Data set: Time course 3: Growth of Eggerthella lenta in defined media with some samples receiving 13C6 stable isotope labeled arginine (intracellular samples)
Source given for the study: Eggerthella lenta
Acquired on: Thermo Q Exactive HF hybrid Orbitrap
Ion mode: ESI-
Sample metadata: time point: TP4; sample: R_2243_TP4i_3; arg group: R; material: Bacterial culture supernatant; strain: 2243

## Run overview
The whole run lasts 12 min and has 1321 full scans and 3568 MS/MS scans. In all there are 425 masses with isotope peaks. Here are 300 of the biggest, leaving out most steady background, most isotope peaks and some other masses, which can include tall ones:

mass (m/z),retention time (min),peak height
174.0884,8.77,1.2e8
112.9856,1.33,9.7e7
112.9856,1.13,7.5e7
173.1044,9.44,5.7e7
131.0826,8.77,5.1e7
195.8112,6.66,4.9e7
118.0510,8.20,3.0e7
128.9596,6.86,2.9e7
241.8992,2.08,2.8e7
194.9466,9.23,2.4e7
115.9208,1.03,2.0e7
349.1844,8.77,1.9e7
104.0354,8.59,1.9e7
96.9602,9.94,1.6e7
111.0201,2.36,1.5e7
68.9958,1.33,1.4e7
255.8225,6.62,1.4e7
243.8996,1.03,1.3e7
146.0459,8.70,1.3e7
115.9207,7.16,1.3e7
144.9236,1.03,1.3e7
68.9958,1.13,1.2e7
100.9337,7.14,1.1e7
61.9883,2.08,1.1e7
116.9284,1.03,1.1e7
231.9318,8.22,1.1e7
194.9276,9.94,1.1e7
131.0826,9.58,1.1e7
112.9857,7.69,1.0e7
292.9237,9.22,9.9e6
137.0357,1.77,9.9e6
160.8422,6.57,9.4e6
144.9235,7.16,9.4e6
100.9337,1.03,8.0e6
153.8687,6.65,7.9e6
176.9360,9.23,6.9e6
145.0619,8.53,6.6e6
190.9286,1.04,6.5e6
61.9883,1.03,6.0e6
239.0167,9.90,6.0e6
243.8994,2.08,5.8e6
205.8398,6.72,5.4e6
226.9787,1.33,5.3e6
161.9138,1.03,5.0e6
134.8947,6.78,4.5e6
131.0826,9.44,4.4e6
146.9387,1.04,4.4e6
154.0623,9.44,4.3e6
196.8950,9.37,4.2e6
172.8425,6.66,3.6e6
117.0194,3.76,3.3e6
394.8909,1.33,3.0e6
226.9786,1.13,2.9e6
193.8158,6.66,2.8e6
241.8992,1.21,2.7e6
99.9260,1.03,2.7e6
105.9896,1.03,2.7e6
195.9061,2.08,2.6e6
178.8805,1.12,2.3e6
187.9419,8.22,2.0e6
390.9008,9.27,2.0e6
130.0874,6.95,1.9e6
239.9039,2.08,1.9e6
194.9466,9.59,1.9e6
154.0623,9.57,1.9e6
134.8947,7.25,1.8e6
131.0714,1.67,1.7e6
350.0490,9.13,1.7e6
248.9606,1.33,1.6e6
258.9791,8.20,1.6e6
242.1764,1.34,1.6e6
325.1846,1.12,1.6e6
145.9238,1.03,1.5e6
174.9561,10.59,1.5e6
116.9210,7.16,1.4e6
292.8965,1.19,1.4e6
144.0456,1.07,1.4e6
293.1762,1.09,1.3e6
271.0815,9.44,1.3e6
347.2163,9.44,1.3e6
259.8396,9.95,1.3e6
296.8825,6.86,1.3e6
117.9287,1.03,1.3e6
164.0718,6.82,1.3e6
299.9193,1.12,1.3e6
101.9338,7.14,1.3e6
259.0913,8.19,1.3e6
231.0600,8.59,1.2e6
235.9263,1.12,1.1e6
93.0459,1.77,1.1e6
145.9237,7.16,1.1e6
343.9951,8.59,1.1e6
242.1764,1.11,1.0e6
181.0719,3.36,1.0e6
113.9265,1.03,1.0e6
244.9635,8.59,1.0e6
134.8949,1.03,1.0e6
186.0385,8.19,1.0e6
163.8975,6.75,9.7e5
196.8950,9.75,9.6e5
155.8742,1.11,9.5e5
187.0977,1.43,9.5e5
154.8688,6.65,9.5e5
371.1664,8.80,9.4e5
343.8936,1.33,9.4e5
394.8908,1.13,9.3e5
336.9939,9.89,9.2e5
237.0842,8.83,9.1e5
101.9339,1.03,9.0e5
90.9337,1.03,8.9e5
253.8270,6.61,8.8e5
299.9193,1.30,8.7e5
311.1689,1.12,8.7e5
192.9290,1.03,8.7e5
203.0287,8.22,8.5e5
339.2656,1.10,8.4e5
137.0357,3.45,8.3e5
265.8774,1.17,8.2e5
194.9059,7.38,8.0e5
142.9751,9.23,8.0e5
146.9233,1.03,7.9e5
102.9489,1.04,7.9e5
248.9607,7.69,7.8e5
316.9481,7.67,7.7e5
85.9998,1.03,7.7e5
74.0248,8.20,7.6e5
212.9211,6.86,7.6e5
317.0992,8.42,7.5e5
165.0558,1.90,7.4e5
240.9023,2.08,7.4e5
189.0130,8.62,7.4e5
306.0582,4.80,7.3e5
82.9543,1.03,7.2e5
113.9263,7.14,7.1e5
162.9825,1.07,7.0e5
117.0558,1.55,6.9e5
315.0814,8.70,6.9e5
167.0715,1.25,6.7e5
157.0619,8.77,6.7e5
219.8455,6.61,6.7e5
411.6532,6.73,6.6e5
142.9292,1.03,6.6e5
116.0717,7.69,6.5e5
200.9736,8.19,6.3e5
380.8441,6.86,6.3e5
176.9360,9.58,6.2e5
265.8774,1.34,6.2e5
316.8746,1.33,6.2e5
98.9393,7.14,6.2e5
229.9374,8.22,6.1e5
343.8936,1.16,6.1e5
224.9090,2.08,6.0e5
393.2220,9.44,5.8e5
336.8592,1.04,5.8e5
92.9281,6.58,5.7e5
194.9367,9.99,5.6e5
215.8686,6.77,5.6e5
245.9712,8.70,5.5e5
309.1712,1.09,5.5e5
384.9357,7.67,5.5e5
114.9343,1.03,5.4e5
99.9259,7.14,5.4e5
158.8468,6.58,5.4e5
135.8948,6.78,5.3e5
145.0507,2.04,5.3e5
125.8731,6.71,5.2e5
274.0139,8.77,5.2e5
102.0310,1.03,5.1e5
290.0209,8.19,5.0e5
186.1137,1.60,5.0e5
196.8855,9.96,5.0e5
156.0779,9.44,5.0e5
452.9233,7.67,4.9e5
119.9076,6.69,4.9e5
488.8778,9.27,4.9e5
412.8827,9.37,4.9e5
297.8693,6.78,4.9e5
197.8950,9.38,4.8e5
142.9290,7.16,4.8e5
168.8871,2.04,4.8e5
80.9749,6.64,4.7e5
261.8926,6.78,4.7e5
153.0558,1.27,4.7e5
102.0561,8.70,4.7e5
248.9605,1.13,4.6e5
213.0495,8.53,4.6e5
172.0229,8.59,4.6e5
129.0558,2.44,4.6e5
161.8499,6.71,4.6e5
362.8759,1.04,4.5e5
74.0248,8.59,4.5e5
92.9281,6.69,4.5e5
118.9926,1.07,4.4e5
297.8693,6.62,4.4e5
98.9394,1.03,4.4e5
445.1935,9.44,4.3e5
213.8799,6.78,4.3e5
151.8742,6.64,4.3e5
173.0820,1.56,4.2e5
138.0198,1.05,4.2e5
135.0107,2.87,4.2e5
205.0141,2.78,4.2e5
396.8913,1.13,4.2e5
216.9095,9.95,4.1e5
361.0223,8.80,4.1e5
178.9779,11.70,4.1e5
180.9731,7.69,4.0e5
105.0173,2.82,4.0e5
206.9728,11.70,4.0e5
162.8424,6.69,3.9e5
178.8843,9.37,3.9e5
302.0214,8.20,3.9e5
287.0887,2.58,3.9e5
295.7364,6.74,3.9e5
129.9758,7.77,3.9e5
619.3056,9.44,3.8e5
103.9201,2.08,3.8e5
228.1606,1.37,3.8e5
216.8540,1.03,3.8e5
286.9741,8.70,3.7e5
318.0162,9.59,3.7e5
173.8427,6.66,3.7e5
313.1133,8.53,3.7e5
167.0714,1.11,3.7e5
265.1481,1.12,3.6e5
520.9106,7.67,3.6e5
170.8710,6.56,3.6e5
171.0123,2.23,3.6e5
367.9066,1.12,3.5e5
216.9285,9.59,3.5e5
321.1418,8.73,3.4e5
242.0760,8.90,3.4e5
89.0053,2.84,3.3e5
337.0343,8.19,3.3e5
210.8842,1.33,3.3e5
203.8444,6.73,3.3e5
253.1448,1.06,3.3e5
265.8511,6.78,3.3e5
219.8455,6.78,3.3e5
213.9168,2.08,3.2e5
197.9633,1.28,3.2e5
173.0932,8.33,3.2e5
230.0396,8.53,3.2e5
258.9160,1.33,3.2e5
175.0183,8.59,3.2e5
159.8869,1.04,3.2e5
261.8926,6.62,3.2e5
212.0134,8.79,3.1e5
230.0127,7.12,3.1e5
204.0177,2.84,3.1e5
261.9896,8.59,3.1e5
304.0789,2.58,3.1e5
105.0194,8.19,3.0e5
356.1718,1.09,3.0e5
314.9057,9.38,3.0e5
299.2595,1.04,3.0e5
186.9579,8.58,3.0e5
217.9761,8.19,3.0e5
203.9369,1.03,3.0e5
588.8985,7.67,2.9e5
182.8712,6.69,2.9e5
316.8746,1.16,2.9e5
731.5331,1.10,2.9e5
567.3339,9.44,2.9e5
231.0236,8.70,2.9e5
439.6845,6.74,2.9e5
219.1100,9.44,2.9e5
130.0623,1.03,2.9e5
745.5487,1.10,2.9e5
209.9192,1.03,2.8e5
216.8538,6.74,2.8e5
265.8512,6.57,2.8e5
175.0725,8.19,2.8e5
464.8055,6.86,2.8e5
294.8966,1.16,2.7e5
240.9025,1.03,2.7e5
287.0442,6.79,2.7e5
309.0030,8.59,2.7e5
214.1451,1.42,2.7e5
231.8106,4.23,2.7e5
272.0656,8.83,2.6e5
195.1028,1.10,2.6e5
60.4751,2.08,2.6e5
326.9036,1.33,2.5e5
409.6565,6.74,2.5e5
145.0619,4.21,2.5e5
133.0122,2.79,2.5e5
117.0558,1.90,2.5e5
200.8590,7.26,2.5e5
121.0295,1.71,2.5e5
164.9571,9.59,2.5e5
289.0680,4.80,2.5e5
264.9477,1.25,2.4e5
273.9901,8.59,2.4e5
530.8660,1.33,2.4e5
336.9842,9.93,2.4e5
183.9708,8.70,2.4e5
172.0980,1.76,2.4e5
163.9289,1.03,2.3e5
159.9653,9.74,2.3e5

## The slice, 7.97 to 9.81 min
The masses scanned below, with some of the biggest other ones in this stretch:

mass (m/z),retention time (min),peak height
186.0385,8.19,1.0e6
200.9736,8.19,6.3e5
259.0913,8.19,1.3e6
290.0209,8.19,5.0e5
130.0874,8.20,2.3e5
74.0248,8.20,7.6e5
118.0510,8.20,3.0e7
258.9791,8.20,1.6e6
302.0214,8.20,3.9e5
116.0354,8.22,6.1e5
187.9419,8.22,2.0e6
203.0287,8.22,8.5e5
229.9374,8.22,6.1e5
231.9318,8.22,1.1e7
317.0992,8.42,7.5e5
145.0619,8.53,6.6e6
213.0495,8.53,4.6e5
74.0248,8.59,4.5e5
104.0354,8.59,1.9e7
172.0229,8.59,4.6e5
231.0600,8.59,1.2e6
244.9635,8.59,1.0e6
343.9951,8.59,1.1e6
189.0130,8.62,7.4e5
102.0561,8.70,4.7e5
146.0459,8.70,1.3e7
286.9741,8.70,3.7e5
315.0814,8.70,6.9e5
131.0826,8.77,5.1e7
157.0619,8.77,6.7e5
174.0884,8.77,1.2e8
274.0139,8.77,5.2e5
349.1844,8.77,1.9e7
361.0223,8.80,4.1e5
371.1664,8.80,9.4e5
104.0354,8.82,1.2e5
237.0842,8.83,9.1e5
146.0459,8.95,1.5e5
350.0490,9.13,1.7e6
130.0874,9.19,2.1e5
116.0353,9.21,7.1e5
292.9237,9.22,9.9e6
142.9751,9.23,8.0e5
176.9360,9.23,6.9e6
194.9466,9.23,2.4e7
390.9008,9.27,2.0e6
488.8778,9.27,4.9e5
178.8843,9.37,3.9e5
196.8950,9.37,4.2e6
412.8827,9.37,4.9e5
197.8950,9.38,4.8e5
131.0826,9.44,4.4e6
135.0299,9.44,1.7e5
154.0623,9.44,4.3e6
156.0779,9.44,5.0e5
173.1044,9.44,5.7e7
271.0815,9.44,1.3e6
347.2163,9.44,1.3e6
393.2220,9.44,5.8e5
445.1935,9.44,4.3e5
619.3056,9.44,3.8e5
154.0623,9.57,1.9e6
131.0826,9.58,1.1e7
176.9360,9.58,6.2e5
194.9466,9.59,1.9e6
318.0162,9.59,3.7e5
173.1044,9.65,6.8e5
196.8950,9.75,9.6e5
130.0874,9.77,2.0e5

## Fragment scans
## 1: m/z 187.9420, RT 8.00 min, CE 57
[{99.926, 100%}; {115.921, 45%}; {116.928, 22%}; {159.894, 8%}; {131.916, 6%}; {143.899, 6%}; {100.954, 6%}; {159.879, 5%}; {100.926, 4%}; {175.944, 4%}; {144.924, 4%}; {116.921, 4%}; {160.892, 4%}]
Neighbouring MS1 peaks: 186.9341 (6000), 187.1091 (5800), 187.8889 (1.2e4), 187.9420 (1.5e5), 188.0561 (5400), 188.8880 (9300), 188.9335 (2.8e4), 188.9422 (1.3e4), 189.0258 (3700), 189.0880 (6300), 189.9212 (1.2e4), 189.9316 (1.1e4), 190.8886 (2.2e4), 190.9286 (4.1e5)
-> Likely inorganic or metal-containing ion. Confidence 0.80.

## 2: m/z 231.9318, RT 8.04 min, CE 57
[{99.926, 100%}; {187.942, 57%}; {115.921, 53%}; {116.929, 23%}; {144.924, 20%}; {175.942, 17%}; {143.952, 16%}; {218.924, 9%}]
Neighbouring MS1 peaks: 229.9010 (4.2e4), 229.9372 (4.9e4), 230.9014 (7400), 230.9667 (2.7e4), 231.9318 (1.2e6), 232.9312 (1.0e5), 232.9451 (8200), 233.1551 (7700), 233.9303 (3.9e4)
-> Likely inorganic or metal-containing ion. Confidence 0.80.

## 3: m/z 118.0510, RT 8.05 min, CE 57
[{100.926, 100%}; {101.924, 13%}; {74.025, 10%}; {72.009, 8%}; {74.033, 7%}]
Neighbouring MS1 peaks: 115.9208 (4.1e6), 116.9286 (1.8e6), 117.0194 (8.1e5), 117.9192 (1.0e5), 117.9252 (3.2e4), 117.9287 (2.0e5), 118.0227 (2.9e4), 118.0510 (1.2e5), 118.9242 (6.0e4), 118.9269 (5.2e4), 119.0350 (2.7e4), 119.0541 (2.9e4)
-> No confident match or formula. The spectrum may be mixed.

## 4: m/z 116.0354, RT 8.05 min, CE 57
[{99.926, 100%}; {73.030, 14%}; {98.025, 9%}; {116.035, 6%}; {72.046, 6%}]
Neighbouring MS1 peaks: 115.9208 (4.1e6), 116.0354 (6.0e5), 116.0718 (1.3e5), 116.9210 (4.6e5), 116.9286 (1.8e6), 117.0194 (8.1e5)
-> Composition C4H6NO3-; not identified further. Some main peaks are unassigned, so the spectrum may be mixed. The spectrum may be mixed.

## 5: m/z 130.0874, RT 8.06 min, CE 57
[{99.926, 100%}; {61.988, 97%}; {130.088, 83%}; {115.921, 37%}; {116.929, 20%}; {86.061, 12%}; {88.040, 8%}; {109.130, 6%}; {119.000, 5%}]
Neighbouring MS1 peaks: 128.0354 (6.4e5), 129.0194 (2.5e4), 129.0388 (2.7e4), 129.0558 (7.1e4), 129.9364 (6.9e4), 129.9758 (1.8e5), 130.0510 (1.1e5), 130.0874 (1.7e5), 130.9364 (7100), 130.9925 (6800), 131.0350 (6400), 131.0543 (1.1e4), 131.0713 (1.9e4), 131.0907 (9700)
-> Best ion formula, uncertain: C6H12NO2-. Some main peaks are unassigned, so the spectrum may be mixed. The spectrum may be mixed.

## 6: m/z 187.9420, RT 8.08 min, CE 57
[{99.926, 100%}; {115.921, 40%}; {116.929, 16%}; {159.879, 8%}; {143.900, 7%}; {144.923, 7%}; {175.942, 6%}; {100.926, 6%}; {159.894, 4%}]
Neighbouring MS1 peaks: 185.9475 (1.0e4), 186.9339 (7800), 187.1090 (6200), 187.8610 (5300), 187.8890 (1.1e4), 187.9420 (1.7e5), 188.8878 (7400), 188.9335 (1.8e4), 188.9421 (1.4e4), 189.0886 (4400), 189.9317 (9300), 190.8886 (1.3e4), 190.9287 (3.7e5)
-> Likely inorganic or metal-containing ion. Confidence 0.80.

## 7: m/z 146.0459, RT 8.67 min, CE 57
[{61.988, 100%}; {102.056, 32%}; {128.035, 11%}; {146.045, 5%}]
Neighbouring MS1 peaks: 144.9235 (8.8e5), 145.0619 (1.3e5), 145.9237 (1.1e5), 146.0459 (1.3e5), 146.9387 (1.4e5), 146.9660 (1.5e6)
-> Composition C5H8NO4-; not identified further. Confidence 1.00. Likely class: Carboxylic acids and derivatives.
Annotated peaks: 102.056 C4H8NO2- | 128.035 C5H6NO3- | 146.045 C5H8NO4- (precursor)

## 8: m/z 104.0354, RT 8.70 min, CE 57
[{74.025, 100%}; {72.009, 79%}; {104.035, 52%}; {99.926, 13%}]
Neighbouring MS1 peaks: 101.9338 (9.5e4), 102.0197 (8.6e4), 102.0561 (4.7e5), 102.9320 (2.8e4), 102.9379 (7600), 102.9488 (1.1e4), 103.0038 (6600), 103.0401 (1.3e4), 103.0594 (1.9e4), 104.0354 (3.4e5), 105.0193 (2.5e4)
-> SERINE, NC(CO)C(=O)O; C3H7NO3, [M-H]-. No standard was run. Confidence 0.92. Likely class: Carboxylic acids and derivatives.
Candidates for C3H7NO3 [M-H]-, with the chance of each: 0.92 SERINE, NC(CO)C(=O)O | 0.08 none of these
Annotated peaks: 72.009 C2H2NO2- | 74.025 C2H4NO2- glycinate | 104.035 C3H6NO3- (precursor)

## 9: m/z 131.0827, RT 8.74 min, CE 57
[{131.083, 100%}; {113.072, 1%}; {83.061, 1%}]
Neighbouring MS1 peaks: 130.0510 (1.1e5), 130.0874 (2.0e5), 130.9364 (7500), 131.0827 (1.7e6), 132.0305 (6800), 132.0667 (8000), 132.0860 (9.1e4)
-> Composition C5H11N2O2-; not identified further. Confidence 1.00. Likely class: Carboxylic acids and derivatives. May be an in-source fragment.
Annotated peaks: 83.061 C4H7N2- | 113.072 C5H9N2O- | 131.083 C5H11N2O2- (precursor)

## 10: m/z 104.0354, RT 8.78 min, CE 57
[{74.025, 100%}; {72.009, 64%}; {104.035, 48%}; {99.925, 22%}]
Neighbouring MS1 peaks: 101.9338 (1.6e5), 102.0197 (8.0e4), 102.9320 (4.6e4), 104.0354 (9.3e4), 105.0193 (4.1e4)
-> SERINE, NC(CO)C(=O)O; C3H7NO3, [M-H]-. No standard was run. Confidence 0.92. Likely class: Carboxylic acids and derivatives.
Candidates for C3H7NO3 [M-H]-, with the chance of each: 0.92 SERINE, NC(CO)C(=O)O | 0.08 none of these
Annotated peaks: 72.009 C2H2NO2- | 74.025 C2H4NO2- glycinate | 104.035 C3H6NO3- (precursor)

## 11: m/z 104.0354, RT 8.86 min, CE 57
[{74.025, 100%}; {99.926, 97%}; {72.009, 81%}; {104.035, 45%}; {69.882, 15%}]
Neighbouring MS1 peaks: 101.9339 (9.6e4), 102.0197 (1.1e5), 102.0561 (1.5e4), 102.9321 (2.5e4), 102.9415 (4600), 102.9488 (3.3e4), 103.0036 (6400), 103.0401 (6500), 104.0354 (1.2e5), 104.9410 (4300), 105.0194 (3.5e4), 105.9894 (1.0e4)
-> SERINE, NC(CO)C(=O)O; C3H7NO3, [M-H]-. No standard was run. Confidence 0.92. Likely class: Carboxylic acids and derivatives.
Candidates for C3H7NO3 [M-H]-, with the chance of each: 0.92 SERINE, NC(CO)C(=O)O | 0.08 none of these
Annotated peaks: 72.009 C2H2NO2- | 74.025 C2H4NO2- glycinate | 104.035 C3H6NO3- (precursor)

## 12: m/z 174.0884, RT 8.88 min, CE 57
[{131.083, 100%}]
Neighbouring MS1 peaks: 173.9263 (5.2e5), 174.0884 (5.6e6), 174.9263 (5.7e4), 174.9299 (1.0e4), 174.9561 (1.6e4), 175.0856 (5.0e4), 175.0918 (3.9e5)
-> [M-H]- of C6H13N3O3, probably Citrulline, NC(=O)NCCCC(N)C(=O)O. Confidence 0.88. Likely class: Carboxylic acids and derivatives.
Candidates for C6H13N3O3 [M-H]-, with the chance of each: 0.88 Citrulline, NC(=O)NCCCC(N)C(=O)O | 0.12 none of these
Annotated peaks: 131.083 C5H11N2O2-

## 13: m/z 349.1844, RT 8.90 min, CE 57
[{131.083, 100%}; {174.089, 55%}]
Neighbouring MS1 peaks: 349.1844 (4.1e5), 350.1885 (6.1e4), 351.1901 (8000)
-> Comes out with scan 12, and together they fit one molecule, C6H13N3O3, as [M-H]- there and [2M-H]- here. So this ion is probably C12H25N6O6-.
Annotated peaks: 131.083 C5H11N2O2- | 174.089 C6H12N3O3-

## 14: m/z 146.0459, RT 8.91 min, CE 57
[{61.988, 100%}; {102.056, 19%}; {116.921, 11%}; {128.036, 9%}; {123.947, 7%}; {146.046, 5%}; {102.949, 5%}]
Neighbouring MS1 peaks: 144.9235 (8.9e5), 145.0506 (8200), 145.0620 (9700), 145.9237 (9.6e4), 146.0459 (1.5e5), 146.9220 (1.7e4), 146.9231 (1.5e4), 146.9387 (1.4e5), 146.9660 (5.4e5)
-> Composition C5H8NO4-; not identified further. Confidence 1.00. Likely class: Carboxylic acids and derivatives.
Annotated peaks: 102.056 C4H8NO2- | 128.036 C5H6NO3- | 146.046 C5H8NO4- (precursor)

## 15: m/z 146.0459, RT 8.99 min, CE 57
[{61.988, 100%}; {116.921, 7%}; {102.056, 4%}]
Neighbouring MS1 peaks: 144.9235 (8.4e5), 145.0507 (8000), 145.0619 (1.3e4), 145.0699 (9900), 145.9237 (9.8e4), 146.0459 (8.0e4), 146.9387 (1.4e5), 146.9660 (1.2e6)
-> Composition C5H8NO4-; not identified further. Confidence 1.00. Likely class: Carboxylic acids and derivatives.
Annotated peaks: 102.056 C4H8NO2-

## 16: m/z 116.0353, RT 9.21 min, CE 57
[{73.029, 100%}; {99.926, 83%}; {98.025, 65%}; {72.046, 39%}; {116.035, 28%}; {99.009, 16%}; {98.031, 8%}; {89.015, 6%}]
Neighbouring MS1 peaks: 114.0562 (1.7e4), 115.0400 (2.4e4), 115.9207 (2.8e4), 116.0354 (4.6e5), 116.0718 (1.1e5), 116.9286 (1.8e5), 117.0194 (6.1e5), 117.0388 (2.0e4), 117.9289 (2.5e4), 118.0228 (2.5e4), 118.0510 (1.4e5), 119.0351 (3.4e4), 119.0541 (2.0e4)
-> Composition C4H6NO3-; not identified further. Confidence 1.00.
Annotated peaks: 72.046 C3H6NO- | 73.029 C3H5O2- | 98.025 C4H4NO2- | 99.009 C4H3O3- | 116.035 C4H6NO3- (precursor)

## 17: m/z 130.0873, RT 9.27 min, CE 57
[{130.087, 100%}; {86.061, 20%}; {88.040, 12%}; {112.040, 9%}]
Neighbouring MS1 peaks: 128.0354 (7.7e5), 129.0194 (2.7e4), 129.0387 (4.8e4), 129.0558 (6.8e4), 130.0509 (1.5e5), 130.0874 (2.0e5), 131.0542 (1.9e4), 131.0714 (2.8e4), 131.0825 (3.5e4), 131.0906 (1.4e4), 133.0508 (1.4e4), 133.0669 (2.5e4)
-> Ion C6H12NO2-, likely [M-H]- of C6H13NO2; structure open. Confidence 0.97. Likely class: Carboxylic acids and derivatives.
Candidates for C6H13NO2 [M-H]-, with the chance of each: 0.14 Leucine, CC(C)CC(N)C(=O)O | 0.86 none of these
Annotated peaks: 86.061 C4H8NO- | 88.040 C3H6NO2- | 130.087 C6H12NO2- (precursor)

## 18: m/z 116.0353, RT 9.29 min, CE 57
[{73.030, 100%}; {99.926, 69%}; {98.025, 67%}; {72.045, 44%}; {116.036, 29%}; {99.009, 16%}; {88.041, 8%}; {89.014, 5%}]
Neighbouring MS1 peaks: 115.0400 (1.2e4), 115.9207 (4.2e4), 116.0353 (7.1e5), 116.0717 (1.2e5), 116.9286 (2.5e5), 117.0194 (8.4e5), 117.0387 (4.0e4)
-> Composition C4H6NO3-; not identified further. Confidence 1.00.
Annotated peaks: 72.045 C3H6NO- | 73.030 C3H5O2- | 88.041 C3H6NO2- | 98.025 C4H4NO2- | 99.009 C4H3O3- | 116.036 C4H6NO3- (precursor)

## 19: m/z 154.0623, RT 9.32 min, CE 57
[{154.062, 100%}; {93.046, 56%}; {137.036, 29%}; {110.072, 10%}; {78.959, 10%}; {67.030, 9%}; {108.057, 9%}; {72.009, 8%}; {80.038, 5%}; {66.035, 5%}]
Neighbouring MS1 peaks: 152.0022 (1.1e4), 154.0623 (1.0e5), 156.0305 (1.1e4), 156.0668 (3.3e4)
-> Neutral formula C6H9N3O2 ([M-H]-); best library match histidine, SMILES NC(Cc1cnc[nH]1)C(=O)O. Belongs to Carboxylic acids and derivatives.
Annotated peaks: 66.035 C4H4N- | 67.030 C3H3N2- | 72.009 C2H2NO2- | 93.046 C5H5N2- | 108.057 C5H6N3- | 110.072 C5H8N3- | 137.036 C6H5N2O2- | 154.062 C6H8N3O2- (precursor)

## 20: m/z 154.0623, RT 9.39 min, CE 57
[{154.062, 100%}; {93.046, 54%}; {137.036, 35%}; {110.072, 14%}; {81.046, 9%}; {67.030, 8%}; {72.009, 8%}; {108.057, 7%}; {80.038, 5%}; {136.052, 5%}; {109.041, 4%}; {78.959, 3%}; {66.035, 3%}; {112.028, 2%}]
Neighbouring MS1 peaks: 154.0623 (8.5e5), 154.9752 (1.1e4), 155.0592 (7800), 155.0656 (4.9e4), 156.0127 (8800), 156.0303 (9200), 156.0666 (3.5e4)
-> [M-H]- of histidine (C6H9N3O2); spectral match. NC(Cc1cnc[nH]1)C(=O)O. Compound class: Organic acids and derivatives > Carboxylic acids and derivatives.
Annotated peaks: 66.035 C4H4N- | 67.030 C3H3N2- | 72.009 C2H2NO2- | 80.038 C4H4N2-• | 81.046 C4H5N2- (*Cc1cnc[nH]1) | 93.046 C5H5N2- | 108.057 C5H6N3- | 109.041 C5H5N2O- | 110.072 C5H8N3- | 136.052 C6H6N3O- | 137.036 C6H5N2O2- | 154.062 C6H8N3O2- (precursor)

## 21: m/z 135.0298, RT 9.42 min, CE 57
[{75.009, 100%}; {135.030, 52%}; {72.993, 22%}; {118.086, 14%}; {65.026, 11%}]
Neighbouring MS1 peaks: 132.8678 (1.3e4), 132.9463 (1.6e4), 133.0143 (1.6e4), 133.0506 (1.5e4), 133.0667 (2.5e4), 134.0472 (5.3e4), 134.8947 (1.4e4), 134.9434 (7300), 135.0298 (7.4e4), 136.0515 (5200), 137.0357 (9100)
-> Composition C4H7O5-; not identified further. Confidence 1.00.
Annotated peaks: 72.993 C2HO3- | 75.009 C2H3O3- | 135.030 C4H7O5- (precursor)

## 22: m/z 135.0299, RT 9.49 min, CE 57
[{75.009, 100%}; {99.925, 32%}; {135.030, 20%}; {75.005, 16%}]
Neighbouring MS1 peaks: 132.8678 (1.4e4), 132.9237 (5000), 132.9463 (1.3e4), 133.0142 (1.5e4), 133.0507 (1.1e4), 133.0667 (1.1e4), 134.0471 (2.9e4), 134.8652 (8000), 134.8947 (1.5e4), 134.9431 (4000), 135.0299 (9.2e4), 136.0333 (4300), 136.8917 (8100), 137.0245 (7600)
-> Composition C4H7O5-; not identified further. Confidence 0.99.
Annotated peaks: 75.009 C2H3O3- | 135.030 C4H7O5- (precursor)

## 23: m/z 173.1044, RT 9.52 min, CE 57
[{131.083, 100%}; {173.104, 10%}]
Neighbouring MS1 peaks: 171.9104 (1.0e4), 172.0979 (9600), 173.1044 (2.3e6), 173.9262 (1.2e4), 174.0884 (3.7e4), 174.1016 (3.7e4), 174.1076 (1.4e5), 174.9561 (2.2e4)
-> Arginine, NC(N)=NCCCC(N)C(=O)O; C6H14N4O2, [M-H]-. No standard was run. Confidence 0.92. Likely class: Carboxylic acids and derivatives.
Candidates for C6H14N4O2 [M-H]-, with the chance of each: 0.92 Arginine, NC(N)=NCCCC(N)C(=O)O | 0.08 none of these
Annotated peaks: 131.083 C5H11N2O2- | 173.104 C6H13N4O2- (precursor)

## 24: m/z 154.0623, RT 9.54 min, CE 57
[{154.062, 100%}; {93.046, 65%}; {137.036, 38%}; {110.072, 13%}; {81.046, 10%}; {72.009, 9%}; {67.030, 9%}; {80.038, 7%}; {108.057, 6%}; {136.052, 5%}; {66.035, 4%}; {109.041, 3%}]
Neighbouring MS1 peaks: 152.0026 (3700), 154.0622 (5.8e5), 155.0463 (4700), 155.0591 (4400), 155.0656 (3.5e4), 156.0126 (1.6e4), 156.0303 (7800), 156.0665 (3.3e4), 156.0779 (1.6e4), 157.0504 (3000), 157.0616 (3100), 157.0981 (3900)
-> Putatively histidine (C6H9N3O2, [M-H]-): NC(Cc1cnc[nH]1)C(=O)O. Compound class: Organic acids and derivatives / Carboxylic acids and derivatives.
Annotated peaks: 66.035 C4H4N- | 67.030 C3H3N2- | 72.009 C2H2NO2- | 80.038 C4H4N2-• | 81.046 C4H5N2- (*Cc1cnc[nH]1) | 93.046 C5H5N2- | 108.057 C5H6N3- | 109.041 C5H5N2O- | 110.072 C5H8N3- | 136.052 C6H6N3O- | 137.036 C6H5N2O2- | 154.062 C6H8N3O2- (precursor)

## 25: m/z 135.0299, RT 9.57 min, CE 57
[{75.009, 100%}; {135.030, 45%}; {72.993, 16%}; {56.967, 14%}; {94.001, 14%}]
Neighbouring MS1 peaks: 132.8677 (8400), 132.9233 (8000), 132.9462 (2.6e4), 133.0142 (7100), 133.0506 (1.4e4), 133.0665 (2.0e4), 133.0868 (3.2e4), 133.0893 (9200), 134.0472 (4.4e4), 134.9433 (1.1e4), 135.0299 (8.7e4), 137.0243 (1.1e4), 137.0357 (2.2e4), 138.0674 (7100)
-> Composition C4H7O5-; not identified further. Confidence 1.00. Likely class: Organooxygen compounds.
Annotated peaks: 72.993 C2HO3- | 75.009 C2H3O3- | 135.030 C4H7O5- (precursor)

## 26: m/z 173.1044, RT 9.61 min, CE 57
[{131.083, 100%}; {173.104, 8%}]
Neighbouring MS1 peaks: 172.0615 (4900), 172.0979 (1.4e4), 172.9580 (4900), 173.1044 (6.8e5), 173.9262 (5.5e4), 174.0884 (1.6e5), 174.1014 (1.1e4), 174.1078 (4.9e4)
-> Ion C6H13N4O2-, likely [M-H]- of C6H14N4O2; structure open. Confidence 1.00. Likely class: Carboxylic acids and derivatives.
Candidates for C6H14N4O2 [M-H]-, with the chance of each: 0.45 Arginine, NC(N)=NCCCC(N)C(=O)O | 0.04 3-amino-5-(diaminomethylideneamino)pentanoic acid, N=C(N)NCCC(N)CC(=O)O | 0.03 2-amino-4-[carbamimidoyl(methyl)amino]butanoic acid, CN(CCC(N)C(=O)O)C(=N)N | 0.48 none of these
Annotated peaks: 131.083 C5H11N2O2- | 173.104 C6H13N4O2- (precursor)

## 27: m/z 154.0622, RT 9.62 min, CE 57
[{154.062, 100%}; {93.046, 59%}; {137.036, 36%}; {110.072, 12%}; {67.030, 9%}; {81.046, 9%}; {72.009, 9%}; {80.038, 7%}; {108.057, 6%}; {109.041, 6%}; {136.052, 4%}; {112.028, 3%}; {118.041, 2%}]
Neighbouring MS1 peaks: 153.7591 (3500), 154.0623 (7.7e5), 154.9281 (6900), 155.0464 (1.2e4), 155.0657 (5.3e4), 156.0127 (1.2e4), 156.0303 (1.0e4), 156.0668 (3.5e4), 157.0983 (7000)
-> Level 2: histidine | C6H9N3O2 | [M-H]- | NC(Cc1cnc[nH]1)C(=O)O. Compound class: Carboxylic acids and derivatives.
Annotated peaks: 67.030 C3H3N2- | 72.009 C2H2NO2- | 80.038 C4H4N2-• | 81.046 C4H5N2- (*Cc1cnc[nH]1) | 93.046 C5H5N2- | 108.057 C5H6N3- | 109.041 C5H5N2O- | 110.072 C5H8N3- | 118.041 C6H4N3- | 136.052 C6H6N3O- | 137.036 C6H5N2O2- | 154.062 C6H8N3O2- (precursor)

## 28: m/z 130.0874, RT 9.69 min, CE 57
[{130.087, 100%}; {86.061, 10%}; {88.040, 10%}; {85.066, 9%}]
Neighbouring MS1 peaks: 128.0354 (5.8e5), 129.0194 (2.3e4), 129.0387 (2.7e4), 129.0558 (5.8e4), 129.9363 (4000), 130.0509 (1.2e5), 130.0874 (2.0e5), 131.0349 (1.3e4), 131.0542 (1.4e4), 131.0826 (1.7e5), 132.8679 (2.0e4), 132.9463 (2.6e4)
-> Ion C6H12NO2-, likely [M-H]- of C6H13NO2; structure open. Confidence 0.98. Likely class: Carboxylic acids and derivatives.
Candidates for C6H13NO2 [M-H]-, with the chance of each: 0.17 Leucine, CC(C)CC(N)C(=O)O | 0.83 none of these
Annotated peaks: 85.066 C5H9O- | 86.061 C4H8NO- | 88.040 C3H6NO2- | 130.087 C6H12NO2- (precursor)

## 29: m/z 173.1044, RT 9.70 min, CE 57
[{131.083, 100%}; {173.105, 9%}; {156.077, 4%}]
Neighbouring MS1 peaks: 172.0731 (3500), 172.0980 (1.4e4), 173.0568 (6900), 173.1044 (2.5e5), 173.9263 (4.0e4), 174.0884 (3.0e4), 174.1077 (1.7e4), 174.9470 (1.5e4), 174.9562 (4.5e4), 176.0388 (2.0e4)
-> Ion C6H13N4O2-, likely [M-H]- of C6H14N4O2; structure open. Confidence 1.00. Likely class: Carboxylic acids and derivatives.
Candidates for C6H14N4O2 [M-H]-, with the chance of each: 0.45 Arginine, NC(N)=NCCCC(N)C(=O)O | 0.04 3-amino-5-(diaminomethylideneamino)pentanoic acid, N=C(N)NCCC(N)CC(=O)O | 0.03 2-amino-4-[carbamimidoyl(methyl)amino]butanoic acid, CN(CCC(N)C(=O)O)C(=N)N | 0.48 none of these
Annotated peaks: 131.083 C5H11N2O2- | 156.077 C6H10N3O2- | 173.105 C6H13N4O2- (precursor)

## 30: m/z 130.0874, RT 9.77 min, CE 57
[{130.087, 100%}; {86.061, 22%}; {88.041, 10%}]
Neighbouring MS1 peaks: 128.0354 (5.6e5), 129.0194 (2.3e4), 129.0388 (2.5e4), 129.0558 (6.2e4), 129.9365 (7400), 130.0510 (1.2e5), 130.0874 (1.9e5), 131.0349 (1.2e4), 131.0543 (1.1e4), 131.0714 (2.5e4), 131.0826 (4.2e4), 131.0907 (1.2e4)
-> Ion C6H12NO2-, likely [M-H]- of C6H13NO2; structure open. Confidence 0.98. Likely class: Carboxylic acids and derivatives.
Annotated peaks: 86.061 C4H8NO- | 88.041 C3H6NO2- | 130.087 C6H12NO2- (precursor)

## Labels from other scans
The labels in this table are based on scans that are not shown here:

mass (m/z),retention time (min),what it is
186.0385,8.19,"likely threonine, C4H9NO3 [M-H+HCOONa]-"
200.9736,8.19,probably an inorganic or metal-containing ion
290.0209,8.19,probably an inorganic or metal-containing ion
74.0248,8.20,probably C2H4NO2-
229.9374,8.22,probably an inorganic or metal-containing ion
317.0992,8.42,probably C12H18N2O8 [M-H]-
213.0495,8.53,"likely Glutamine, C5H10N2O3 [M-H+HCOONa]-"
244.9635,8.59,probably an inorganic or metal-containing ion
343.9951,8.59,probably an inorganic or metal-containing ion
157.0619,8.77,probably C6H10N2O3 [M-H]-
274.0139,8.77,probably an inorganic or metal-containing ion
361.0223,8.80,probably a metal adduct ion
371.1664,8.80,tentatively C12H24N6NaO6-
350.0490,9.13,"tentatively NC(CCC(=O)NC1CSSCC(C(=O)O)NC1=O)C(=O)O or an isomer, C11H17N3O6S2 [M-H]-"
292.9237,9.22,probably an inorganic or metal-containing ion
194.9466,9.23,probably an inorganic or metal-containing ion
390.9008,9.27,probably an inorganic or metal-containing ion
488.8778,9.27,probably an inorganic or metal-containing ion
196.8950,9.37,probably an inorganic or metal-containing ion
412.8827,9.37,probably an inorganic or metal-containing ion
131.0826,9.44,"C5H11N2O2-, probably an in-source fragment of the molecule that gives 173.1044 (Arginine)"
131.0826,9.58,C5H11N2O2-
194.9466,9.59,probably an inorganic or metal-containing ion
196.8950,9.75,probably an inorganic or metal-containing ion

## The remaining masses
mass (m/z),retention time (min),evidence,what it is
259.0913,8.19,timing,probably [2M+Na-2H]- of the molecule that gives 186.0385 (likely threonine)
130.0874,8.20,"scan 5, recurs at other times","tentatively C6H12NO2- (the spectrum may be mixed) (perhaps background, or a peak's tail)"
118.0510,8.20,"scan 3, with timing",probably [M-H]- of the molecule that gives 186.0385 (likely threonine)
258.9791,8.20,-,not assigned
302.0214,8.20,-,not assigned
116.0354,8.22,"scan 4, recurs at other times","probably C4H6NO3- (the spectrum may be mixed) (perhaps background, or a peak's tail)"
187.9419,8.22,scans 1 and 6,probably an inorganic or metal-containing ion
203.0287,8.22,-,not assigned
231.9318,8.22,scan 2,probably an inorganic or metal-containing ion
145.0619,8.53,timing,probably [M-H]- of the molecule that gives 213.0495 (likely Glutamine)
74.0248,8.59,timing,probably an in-source fragment of the molecule that gives 104.0354 (SERINE)
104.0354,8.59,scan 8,"SERINE, C3H7NO3 [M-H]-"
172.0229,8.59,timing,probably [M-H+HCOONa]- of the molecule that gives 104.0354 (SERINE)
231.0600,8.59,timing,probably [2M+Na-2H]- of the molecule that gives 104.0354 (SERINE)
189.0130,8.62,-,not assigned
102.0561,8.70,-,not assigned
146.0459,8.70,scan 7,C5H8NO4-
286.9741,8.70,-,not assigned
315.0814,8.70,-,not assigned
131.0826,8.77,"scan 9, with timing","C5H11N2O2-, probably an in-source fragment of the molecule that gives 174.0884 (likely Citrulline)"
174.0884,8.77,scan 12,"likely Citrulline, C6H13N3O3 [M-H]-"
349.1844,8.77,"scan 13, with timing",probably [2M-H]- of the molecule that gives 174.0884 (likely Citrulline)
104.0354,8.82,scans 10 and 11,"SERINE, C3H7NO3 [M-H]-"
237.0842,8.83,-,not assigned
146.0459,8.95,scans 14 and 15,C5H8NO4-
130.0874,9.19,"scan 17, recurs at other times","probably C6H13NO2 [M-H]- (perhaps background, or a peak's tail)"
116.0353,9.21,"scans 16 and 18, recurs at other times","C4H6NO3- (perhaps background, or a peak's tail)"
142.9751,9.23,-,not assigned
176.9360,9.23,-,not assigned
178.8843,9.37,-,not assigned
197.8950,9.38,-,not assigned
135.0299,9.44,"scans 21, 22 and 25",C4H7O5-
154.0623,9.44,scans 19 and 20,"putatively histidine, C6H9N3O2 [M-H]-"
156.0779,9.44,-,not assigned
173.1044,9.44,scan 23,"Arginine, C6H14N4O2 [M-H]-"
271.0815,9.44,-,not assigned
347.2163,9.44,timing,probably [2M-H]- of the molecule that gives 173.1044 (Arginine)
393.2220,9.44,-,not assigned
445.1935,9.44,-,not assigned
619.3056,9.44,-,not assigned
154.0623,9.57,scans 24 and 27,"putatively histidine, C6H9N3O2 [M-H]-"
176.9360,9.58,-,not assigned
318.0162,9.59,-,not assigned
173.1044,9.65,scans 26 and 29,probably C6H14N4O2 [M-H]-
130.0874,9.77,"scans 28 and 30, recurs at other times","probably C6H13NO2 [M-H]- (perhaps background, or a peak's tail)"

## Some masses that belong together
- At 8.19 min, 3 masses probably come from one molecule, likely threonine (C4H9NO3): 186.0385 [M-H+HCOONa]-, 118.0510 [M-H]- and 259.0913 [2M+Na-2H]-.
- At 8.53 min, 2 masses probably come from one molecule, likely Glutamine (C5H10N2O3): 213.0495 [M-H+HCOONa]- and 145.0619 [M-H]-.
- At 8.59 min, 4 masses probably come from one molecule, SERINE (C3H7NO3): 104.0354 [M-H]-, 172.0229 [M-H+HCOONa]-, 231.0600 [2M+Na-2H]- and 74.0248 fragment.
- At 8.77 min, 3 masses probably come from one molecule, likely Citrulline (C6H13N3O3): 174.0884 [M-H]-, 349.1844 [2M-H]- and 131.0826 fragment.
- At 9.44 min, 3 masses probably come from one molecule, Arginine (C6H14N4O2): 173.1044 [M-H]-, 347.2163 [2M-H]- and 131.0826 fragment.